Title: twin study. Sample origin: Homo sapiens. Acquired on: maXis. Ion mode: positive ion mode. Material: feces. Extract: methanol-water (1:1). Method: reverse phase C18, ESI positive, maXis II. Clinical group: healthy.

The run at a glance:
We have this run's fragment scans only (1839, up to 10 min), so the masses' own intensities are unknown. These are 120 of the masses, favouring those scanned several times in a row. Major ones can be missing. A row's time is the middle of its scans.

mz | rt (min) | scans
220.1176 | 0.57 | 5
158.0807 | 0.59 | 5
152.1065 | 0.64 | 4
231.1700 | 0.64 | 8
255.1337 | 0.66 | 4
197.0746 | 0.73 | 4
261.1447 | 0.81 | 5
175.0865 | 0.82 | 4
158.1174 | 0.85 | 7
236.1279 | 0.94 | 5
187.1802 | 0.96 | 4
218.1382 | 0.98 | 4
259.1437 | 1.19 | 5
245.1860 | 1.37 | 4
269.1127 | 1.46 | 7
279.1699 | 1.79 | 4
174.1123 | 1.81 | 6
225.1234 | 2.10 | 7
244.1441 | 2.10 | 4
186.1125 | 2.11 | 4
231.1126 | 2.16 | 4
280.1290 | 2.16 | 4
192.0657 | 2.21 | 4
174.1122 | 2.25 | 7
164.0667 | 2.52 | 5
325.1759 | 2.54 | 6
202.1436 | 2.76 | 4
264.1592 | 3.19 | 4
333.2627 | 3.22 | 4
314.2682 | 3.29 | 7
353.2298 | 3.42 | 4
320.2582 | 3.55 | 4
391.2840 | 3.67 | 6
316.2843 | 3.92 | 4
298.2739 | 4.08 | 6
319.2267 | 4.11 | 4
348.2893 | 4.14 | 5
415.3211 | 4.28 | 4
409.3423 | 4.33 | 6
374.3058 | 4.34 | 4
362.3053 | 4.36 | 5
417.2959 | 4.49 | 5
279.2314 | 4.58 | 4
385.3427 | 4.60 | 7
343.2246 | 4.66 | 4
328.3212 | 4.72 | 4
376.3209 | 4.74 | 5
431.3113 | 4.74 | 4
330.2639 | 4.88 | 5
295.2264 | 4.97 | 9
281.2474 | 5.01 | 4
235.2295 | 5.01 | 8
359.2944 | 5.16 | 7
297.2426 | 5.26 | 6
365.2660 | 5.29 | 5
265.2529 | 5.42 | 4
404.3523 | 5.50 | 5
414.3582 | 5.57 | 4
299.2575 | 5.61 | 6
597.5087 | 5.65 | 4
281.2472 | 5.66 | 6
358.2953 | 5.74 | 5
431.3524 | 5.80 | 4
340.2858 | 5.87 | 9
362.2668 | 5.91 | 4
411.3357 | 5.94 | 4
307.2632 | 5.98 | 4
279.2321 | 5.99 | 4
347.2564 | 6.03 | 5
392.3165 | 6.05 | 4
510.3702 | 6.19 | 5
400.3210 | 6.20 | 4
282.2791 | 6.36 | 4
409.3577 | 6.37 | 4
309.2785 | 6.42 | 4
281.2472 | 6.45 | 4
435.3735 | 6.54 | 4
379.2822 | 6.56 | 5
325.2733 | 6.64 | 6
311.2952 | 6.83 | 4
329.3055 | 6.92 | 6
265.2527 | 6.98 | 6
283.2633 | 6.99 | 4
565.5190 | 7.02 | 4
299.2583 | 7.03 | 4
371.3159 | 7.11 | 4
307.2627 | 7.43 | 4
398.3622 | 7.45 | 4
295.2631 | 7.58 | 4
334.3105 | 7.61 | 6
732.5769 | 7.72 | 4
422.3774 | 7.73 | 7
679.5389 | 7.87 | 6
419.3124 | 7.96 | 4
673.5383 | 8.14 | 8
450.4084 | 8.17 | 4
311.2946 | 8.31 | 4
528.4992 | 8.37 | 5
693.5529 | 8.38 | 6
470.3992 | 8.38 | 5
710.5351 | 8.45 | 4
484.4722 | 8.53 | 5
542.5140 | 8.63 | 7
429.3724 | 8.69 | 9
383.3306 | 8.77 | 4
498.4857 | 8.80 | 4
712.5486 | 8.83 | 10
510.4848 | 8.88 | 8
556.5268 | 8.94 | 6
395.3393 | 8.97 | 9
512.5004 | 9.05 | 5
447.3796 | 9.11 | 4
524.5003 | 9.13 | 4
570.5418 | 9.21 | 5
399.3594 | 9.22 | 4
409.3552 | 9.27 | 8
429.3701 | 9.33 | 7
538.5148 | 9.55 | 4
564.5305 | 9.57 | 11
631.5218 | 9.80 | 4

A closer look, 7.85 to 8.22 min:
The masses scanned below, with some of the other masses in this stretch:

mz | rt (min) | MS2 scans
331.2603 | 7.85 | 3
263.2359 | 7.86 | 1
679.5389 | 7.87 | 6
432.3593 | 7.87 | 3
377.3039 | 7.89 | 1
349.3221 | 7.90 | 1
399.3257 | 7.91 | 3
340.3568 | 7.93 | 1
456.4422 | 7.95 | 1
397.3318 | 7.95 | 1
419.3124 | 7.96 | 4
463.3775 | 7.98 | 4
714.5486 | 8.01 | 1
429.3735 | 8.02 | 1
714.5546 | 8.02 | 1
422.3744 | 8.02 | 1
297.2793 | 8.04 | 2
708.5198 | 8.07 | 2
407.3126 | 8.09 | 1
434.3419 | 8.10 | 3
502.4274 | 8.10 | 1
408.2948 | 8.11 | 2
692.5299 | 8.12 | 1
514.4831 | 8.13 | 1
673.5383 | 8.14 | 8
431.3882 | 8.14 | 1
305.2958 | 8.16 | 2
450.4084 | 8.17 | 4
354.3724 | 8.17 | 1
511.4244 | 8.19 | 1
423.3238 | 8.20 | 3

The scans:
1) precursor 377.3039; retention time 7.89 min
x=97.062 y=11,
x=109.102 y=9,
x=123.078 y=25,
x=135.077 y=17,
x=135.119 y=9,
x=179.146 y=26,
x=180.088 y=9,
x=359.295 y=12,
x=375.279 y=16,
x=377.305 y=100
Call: Ion formula probably C24H41O3+. This spectrum alone may not be enough to confirm it.

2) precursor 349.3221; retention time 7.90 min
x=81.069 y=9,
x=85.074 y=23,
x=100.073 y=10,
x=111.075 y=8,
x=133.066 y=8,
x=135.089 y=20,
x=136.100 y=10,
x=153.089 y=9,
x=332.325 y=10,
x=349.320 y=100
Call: Fragments with one fitting formula: 81.069 C6H9+.

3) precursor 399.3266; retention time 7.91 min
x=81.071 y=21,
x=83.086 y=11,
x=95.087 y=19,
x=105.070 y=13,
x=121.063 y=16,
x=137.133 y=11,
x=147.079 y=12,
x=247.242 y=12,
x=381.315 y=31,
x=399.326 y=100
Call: Ion formula probably C27H43O2+.

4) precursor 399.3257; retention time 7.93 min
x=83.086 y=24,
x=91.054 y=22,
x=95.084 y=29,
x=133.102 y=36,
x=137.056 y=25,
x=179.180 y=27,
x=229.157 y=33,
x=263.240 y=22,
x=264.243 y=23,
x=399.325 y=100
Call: Ion formula probably C27H43O2+. Much of the strong signal is not assigned to this ion.

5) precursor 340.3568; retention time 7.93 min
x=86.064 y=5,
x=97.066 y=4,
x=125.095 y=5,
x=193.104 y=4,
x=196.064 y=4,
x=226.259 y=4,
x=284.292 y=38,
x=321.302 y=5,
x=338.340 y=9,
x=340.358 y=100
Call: Ion formula probably C22H46NO+.

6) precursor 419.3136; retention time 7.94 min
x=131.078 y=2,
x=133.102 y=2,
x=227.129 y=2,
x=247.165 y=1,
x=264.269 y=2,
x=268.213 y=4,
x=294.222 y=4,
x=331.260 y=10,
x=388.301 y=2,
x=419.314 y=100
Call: Ion formula probably C24H44NaO4+. A better scan would help confirm this.

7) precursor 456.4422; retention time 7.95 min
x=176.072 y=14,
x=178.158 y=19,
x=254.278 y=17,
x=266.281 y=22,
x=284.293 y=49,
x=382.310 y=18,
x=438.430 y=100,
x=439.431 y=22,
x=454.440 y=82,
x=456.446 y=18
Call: Probably Cer 28:0;O2, C28H57NO3, as [M+H]+.

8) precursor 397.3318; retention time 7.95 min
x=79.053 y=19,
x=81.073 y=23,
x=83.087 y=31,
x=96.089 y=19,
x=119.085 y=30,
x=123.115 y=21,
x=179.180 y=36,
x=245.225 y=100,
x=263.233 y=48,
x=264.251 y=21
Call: Ion formula probably C24H45O4+. Much of the strong signal is not assigned to this ion.

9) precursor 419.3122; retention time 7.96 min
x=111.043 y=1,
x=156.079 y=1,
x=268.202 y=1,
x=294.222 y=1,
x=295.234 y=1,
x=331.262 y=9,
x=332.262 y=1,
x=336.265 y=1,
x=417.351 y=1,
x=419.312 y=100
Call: Ion formula probably C24H44NaO4+.
Peak assignments:
  111.043 = C6H7O2+
  419.312 = C24H44NaO4+ (precursor)

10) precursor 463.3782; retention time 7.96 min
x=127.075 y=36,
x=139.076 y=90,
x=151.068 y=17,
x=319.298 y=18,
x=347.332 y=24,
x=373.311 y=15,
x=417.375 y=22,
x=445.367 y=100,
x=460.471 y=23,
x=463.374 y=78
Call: Composition C29H51O4+; not identified further.
Peak assignments:
  127.075 = C7H11O2+
  139.076 = C8H11O2+
  319.298 = C22H39O+
  347.332 = C24H43O+
  373.311 = C25H41O2+ (loss of C4H10O2)
  417.375 = C28H49O2+ (loss of CH2O2)
  445.367 = C29H49O3+ (loss of H2O)

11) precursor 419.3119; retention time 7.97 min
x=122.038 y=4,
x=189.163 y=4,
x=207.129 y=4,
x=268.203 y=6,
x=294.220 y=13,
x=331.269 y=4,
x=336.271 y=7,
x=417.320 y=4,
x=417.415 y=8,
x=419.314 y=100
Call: Ion formula probably C24H44NaO4+. A better scan would help confirm this.

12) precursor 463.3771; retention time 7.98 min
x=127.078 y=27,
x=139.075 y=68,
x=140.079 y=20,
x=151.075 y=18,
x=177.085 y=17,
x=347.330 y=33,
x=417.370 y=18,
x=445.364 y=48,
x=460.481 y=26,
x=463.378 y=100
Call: Ion formula probably C29H51O4+.

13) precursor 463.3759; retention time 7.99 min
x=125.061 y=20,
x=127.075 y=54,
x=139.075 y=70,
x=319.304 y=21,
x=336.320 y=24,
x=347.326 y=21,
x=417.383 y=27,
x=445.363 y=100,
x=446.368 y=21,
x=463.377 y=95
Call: Composition C29H51O4+; not identified further. A better scan would help confirm this.

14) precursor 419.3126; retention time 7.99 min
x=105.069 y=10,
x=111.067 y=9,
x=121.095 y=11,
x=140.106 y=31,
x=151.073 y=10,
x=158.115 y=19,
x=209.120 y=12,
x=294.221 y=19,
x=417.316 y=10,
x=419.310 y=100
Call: Unknown.

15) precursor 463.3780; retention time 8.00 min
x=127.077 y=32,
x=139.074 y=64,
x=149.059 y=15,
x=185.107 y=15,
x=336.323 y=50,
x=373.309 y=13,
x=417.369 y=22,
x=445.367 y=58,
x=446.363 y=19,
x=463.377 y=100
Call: Ion formula probably C29H51O4+.

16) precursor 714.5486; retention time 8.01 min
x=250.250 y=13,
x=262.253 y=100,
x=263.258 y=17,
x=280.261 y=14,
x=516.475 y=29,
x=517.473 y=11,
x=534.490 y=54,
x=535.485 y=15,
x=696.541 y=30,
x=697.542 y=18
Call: Tentatively the lipid HexCer 34:2;O3 (C40H75NO9, [M+H]+).
Peak assignments:
  262.253 = C18H32N+
  280.261 = C18H34NO+
  516.475 = C34H62NO2+
  517.473 = C38H61+
  534.490 = C34H64NO3+
  535.485 = C38H63O+
  696.541 = C40H74NO8+ (loss of H2O)

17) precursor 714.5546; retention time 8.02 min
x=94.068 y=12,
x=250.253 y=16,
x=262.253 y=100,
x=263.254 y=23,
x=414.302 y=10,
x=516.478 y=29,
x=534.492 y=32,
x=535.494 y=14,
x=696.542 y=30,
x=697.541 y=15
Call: Tentatively the lipid HexCer 34:2;O3 (C40H75NO9, [M+H]+).
Peak assignments:
  250.253 = C17H32N+
  262.253 = C18H32N+
  516.478 = C34H62NO2+
  696.542 = C40H74NO8+ (loss of H2O)

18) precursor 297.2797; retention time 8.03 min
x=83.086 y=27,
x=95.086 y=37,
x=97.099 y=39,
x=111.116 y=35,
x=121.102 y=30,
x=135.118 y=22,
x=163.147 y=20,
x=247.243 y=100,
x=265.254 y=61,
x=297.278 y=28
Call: Composition C19H37O2+; not identified further.
Peak assignments:
  83.086 = C6H11+
  95.086 = C7H11+
  111.116 = C8H15+
  121.102 = C9H13+
  135.118 = C10H15+
  163.147 = C12H19+
  247.243 = C18H31+
  297.278 = C19H37O2+ (precursor)

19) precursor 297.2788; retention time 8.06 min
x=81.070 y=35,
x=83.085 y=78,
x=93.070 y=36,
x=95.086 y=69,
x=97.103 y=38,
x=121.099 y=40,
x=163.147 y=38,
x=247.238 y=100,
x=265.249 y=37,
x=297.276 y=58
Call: Composition C19H37O2+; not identified further. Much of the strong signal is not assigned to this ion.

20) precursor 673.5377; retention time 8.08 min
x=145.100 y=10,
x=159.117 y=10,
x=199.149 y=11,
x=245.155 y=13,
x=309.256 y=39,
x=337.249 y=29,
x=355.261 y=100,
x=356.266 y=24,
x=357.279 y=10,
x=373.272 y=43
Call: Ion C42H73O6+, likely [M+H]+ of C42H72O6; structure open.
Possible structures for C42H72O6 [M+H]+ (probability):
  0.09 CCCCCCC(O)CCCCCCCCCCC(=O)OC1CCC2(C)C(CCC3C2CC(=O)C2(C)C(C(C)CCC(=O)O)CCC32)C1 (in silico)
  0.07 CCCCCCCCC=CCCCCCCCC(=O)OC1CCC2(C)C(C1)CC(O)C1C2CC(O)C2(C)C(C(C)CCC(=O)O)CCC12
  0.84 other
Peak assignments:
  159.117 = C12H15+
  245.155 = C16H21O2+
  309.256 = C23H33+
  337.249 = C24H33O+
  355.261 = C24H35O2+
  357.279 = C24H37O2+
  373.272 = C24H37O3+

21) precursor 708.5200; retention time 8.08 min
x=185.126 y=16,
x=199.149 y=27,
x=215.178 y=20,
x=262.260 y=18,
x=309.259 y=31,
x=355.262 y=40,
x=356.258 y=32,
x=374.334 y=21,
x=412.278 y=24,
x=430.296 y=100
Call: No annotation.

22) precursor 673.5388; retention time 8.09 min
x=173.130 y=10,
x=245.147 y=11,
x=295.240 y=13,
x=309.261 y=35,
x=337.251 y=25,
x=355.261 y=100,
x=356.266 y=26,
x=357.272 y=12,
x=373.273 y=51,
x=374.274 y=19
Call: Tentatively CCCCCCCCC=CCCCCCCCC(=O)OC1CCC2(C)C(C1)CC(O)C1C2CC(O)C2(C)C(C(C)CCC(=O)O)CCC12 or a related isomer (C42H72O6, [M+H]+).
Peak assignments:
  295.240 = C22H31+
  337.251 = C24H33O+
  355.261 = C24H35O2+
  373.273 = C24H37O3+

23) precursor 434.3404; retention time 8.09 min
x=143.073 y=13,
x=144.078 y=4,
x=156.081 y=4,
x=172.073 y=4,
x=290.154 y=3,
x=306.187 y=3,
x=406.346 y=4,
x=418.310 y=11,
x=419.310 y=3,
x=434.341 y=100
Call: Precursor loses CO to 406.346. Fragments with one fitting formula: 156.081 C11H10N+.

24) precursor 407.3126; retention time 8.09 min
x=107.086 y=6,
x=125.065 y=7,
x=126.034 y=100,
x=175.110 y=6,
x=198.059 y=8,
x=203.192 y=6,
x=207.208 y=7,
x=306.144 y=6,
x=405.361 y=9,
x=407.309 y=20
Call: Ion formula probably C23H44NaO4+. This ion alone may not settle the call. Much of the strong signal is not assigned to this ion.

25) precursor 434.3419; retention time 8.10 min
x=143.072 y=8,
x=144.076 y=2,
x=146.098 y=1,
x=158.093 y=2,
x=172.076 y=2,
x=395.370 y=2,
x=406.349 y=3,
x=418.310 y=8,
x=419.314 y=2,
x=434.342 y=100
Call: Candidate ion formulas, none certain: C27H48NOS+ 0.10.

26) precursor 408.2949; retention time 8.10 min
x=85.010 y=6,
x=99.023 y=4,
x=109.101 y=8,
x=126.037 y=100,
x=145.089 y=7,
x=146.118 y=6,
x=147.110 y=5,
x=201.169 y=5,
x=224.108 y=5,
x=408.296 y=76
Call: Fragments with one fitting formula: 146.118 C7H16NO2+, 109.101 C8H13+.

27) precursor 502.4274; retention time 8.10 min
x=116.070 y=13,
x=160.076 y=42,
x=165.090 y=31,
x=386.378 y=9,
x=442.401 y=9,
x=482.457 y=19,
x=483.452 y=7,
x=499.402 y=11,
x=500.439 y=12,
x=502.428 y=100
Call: Fragments with one fitting formula: 116.070 C5H10NO2+.

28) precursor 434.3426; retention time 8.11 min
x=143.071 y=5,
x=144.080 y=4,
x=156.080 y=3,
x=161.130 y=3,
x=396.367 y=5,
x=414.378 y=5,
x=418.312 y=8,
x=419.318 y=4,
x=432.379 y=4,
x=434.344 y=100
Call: Fragments with one fitting formula: 144.080 C10H10N+.

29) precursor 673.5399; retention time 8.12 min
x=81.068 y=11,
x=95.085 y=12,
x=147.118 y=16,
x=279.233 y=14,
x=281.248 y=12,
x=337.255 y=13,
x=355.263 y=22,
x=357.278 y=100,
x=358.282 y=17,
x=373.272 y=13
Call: [M+H]+ of C42H72O6; probably CCCCCCCCC=CCCCCCCCC(=O)OC1CCC2(C)C(C1)CC(O)C1C2CC(O)C2(C)C(C(C)CCC(=O)O)CCC12 or a near isomer.
Peak assignments:
  95.085 = C7H11+
  279.233 = C18H31O2+
  281.248 = C18H33O2+
  355.263 = C24H35O2+
  357.278 = C24H37O2+
  373.272 = C24H37O3+

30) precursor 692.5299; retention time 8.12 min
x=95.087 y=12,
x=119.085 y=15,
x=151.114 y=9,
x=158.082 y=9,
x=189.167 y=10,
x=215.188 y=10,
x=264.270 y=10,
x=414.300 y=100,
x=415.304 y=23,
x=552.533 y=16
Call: Fragments with one fitting formula: 119.085 C9H11+.

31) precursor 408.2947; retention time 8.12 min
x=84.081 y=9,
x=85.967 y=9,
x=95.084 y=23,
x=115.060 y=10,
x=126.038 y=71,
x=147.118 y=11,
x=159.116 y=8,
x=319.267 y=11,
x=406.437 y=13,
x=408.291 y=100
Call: Fragments with one fitting formula: 159.116 C12H15+, 84.081 C5H10N+.

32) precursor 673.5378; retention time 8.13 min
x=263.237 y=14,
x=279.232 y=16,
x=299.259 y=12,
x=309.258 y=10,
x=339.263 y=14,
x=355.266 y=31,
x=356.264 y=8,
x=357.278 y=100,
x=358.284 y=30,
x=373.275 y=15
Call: Ion C42H73O6+, likely [M+H]+ of C42H72O6; structure open.
Peak assignments:
  263.237 = C18H31O+
  279.232 = C18H31O2+
  309.258 = C23H33+
  357.278 = C24H37O2+
  373.275 = C24H37O3+

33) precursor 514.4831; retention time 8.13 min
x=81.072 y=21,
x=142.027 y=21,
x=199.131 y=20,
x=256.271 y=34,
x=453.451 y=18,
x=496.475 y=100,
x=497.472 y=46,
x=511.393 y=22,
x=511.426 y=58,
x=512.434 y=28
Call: Unassigned.

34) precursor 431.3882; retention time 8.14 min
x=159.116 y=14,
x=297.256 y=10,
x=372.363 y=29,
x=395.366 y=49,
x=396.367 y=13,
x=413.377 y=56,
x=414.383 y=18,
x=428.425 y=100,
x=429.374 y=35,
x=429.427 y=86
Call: Ion formula probably C29H51O2+.

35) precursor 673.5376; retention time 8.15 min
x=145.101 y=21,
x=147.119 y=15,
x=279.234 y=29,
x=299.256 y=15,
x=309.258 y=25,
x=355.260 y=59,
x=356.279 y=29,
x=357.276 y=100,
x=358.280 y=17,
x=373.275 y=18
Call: [M+H]+ of C42H72O6; probably CCCCCCCCC=CCCCCCCCC(=O)OC1CCC2(C)C(C1)CC(O)C1C2CC(O)C2(C)C(C(C)CCC(=O)O)CCC12 or a near isomer.
Possible structures for C42H72O6 [M+H]+ (probability):
  0.13 CCCCCCCCC=CCCCCCCCC(=O)OC1CCC2(C)C(C1)CC(O)C1C2CC(O)C2(C)C(C(C)CCC(=O)O)CCC12
  0.05 CCCCCCCCC=CCCCCCCCC(=O)C1(O)CCC2(C)C(CC(O)C3C2CC(O)C2(C)C(C(C)CCC(=O)O)CCC32)C1
  0.82 other
Peak assignments:
  145.101 = C11H13+
  299.256 = C18H35O3+
  309.258 = C23H33+
  355.260 = C24H35O2+
  357.276 = C24H37O2+
  373.275 = C24H37O3+

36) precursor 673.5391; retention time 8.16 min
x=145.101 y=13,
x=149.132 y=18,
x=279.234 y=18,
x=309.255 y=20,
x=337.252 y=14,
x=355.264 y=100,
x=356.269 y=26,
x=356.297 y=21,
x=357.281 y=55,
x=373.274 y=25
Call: Tentatively CCCCCCCCC=CCCCCCCCC(=O)OC1CCC2(C)C(C1)CC(O)C1C2CC(O)C2(C)C(C(C)CCC(=O)O)CCC12 or a related isomer (C42H72O6, [M+H]+).
Peak assignments:
  145.101 = C11H13+
  149.132 = C11H17+
  309.255 = C23H33+
  337.252 = C24H33O+
  355.264 = C24H35O2+
  373.274 = C24H37O3+

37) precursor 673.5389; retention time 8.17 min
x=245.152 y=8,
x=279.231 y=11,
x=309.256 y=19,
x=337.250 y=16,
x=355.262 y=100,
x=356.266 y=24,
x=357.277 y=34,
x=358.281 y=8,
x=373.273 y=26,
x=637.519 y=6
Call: Level 3: related to *OC1CCC2(C)C(C1)CC(O)C1C2CC(O)C2(C)C(C(C)CCC(=O)O)CCC12 with * = one 12:1 acyl chain, with +C6H12 (+84.0939 Da). 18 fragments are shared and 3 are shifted. That gives C42H72O6 ([M+H]+). The formula is firmer than the structure.
Peak assignments:
  245.152 = C16H21O2+
  279.231 = C18H31O2+
  309.256 = C23H33+
  337.250 = C24H33O+
  355.262 = C24H35O2+
  357.277 = C24H37O2+
  373.273 = C24H37O3+
  637.519 = C42H69O4+ (loss of 2 H2O)

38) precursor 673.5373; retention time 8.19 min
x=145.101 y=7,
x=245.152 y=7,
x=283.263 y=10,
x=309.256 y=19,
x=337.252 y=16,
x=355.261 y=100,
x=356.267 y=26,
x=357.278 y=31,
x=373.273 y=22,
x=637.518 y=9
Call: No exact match. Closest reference: *OC1CCC2(C)C(C1)CC(O)C1C2CC(O)C2(C)C(C(C)CCC(=O)O)CCC12 with * = one 18:3 acyl chain ([M+H]+ 669.5089), shifted by +4.0313 (+H4). (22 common, 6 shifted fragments) Formula C42H72O6, [M+H]+. The formula is firmer than the structure.
Peak assignments:
  145.101 = C11H13+
  245.152 = C16H21O2+
  283.263 = C18H35O2+
  337.252 = C24H33O+
  355.261 = C24H35O2+
  357.278 = C24H37O2+
  373.273 = C24H37O3+
  637.518 = C42H69O4+ (loss of 2 H2O)

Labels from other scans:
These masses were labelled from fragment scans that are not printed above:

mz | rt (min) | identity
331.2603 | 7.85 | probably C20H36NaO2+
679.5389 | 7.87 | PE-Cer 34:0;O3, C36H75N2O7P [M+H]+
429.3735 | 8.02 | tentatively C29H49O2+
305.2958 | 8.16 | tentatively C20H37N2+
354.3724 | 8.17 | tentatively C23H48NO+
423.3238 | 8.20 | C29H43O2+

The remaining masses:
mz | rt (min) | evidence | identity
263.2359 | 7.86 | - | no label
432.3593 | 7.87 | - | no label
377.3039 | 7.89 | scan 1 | tentatively C24H41O3+
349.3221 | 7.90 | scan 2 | no label
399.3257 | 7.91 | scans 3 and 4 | tentatively C27H43O2+
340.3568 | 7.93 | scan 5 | tentatively C22H46NO+
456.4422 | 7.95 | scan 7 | likely Cer 28:0;O2, C28H57NO3 [M+H]+
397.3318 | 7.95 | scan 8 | tentatively C24H45O4+ (the spectrum may be mixed)
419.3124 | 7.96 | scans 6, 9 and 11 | tentatively C24H44NaO4+
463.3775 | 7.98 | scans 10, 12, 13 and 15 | C29H51O4+
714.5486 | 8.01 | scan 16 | tentatively HexCer 34:2;O3, C40H75NO9 [M+H]+
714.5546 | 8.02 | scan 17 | tentatively HexCer 34:2;O3, C40H75NO9 [M+H]+
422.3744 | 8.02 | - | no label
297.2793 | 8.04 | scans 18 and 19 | C19H37O2+
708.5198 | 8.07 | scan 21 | no label
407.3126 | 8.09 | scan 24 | tentatively C23H44NaO4+ (the spectrum may be mixed)
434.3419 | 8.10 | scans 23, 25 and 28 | no label
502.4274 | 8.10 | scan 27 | no label
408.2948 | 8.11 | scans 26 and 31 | no label
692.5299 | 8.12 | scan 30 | no label
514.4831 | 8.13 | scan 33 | no label
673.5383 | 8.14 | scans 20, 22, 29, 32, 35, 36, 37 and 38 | likely CCCCCCCCC=CCCCCCCCC(=O)OC1CCC2(C)C(C1)CC(O)C1C2CC(O)C2(C)C(C(C)CCC(=O)O)CCC12 or an isomer, C42H72O6 [M+H]+
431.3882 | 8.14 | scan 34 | tentatively C29H51O2+
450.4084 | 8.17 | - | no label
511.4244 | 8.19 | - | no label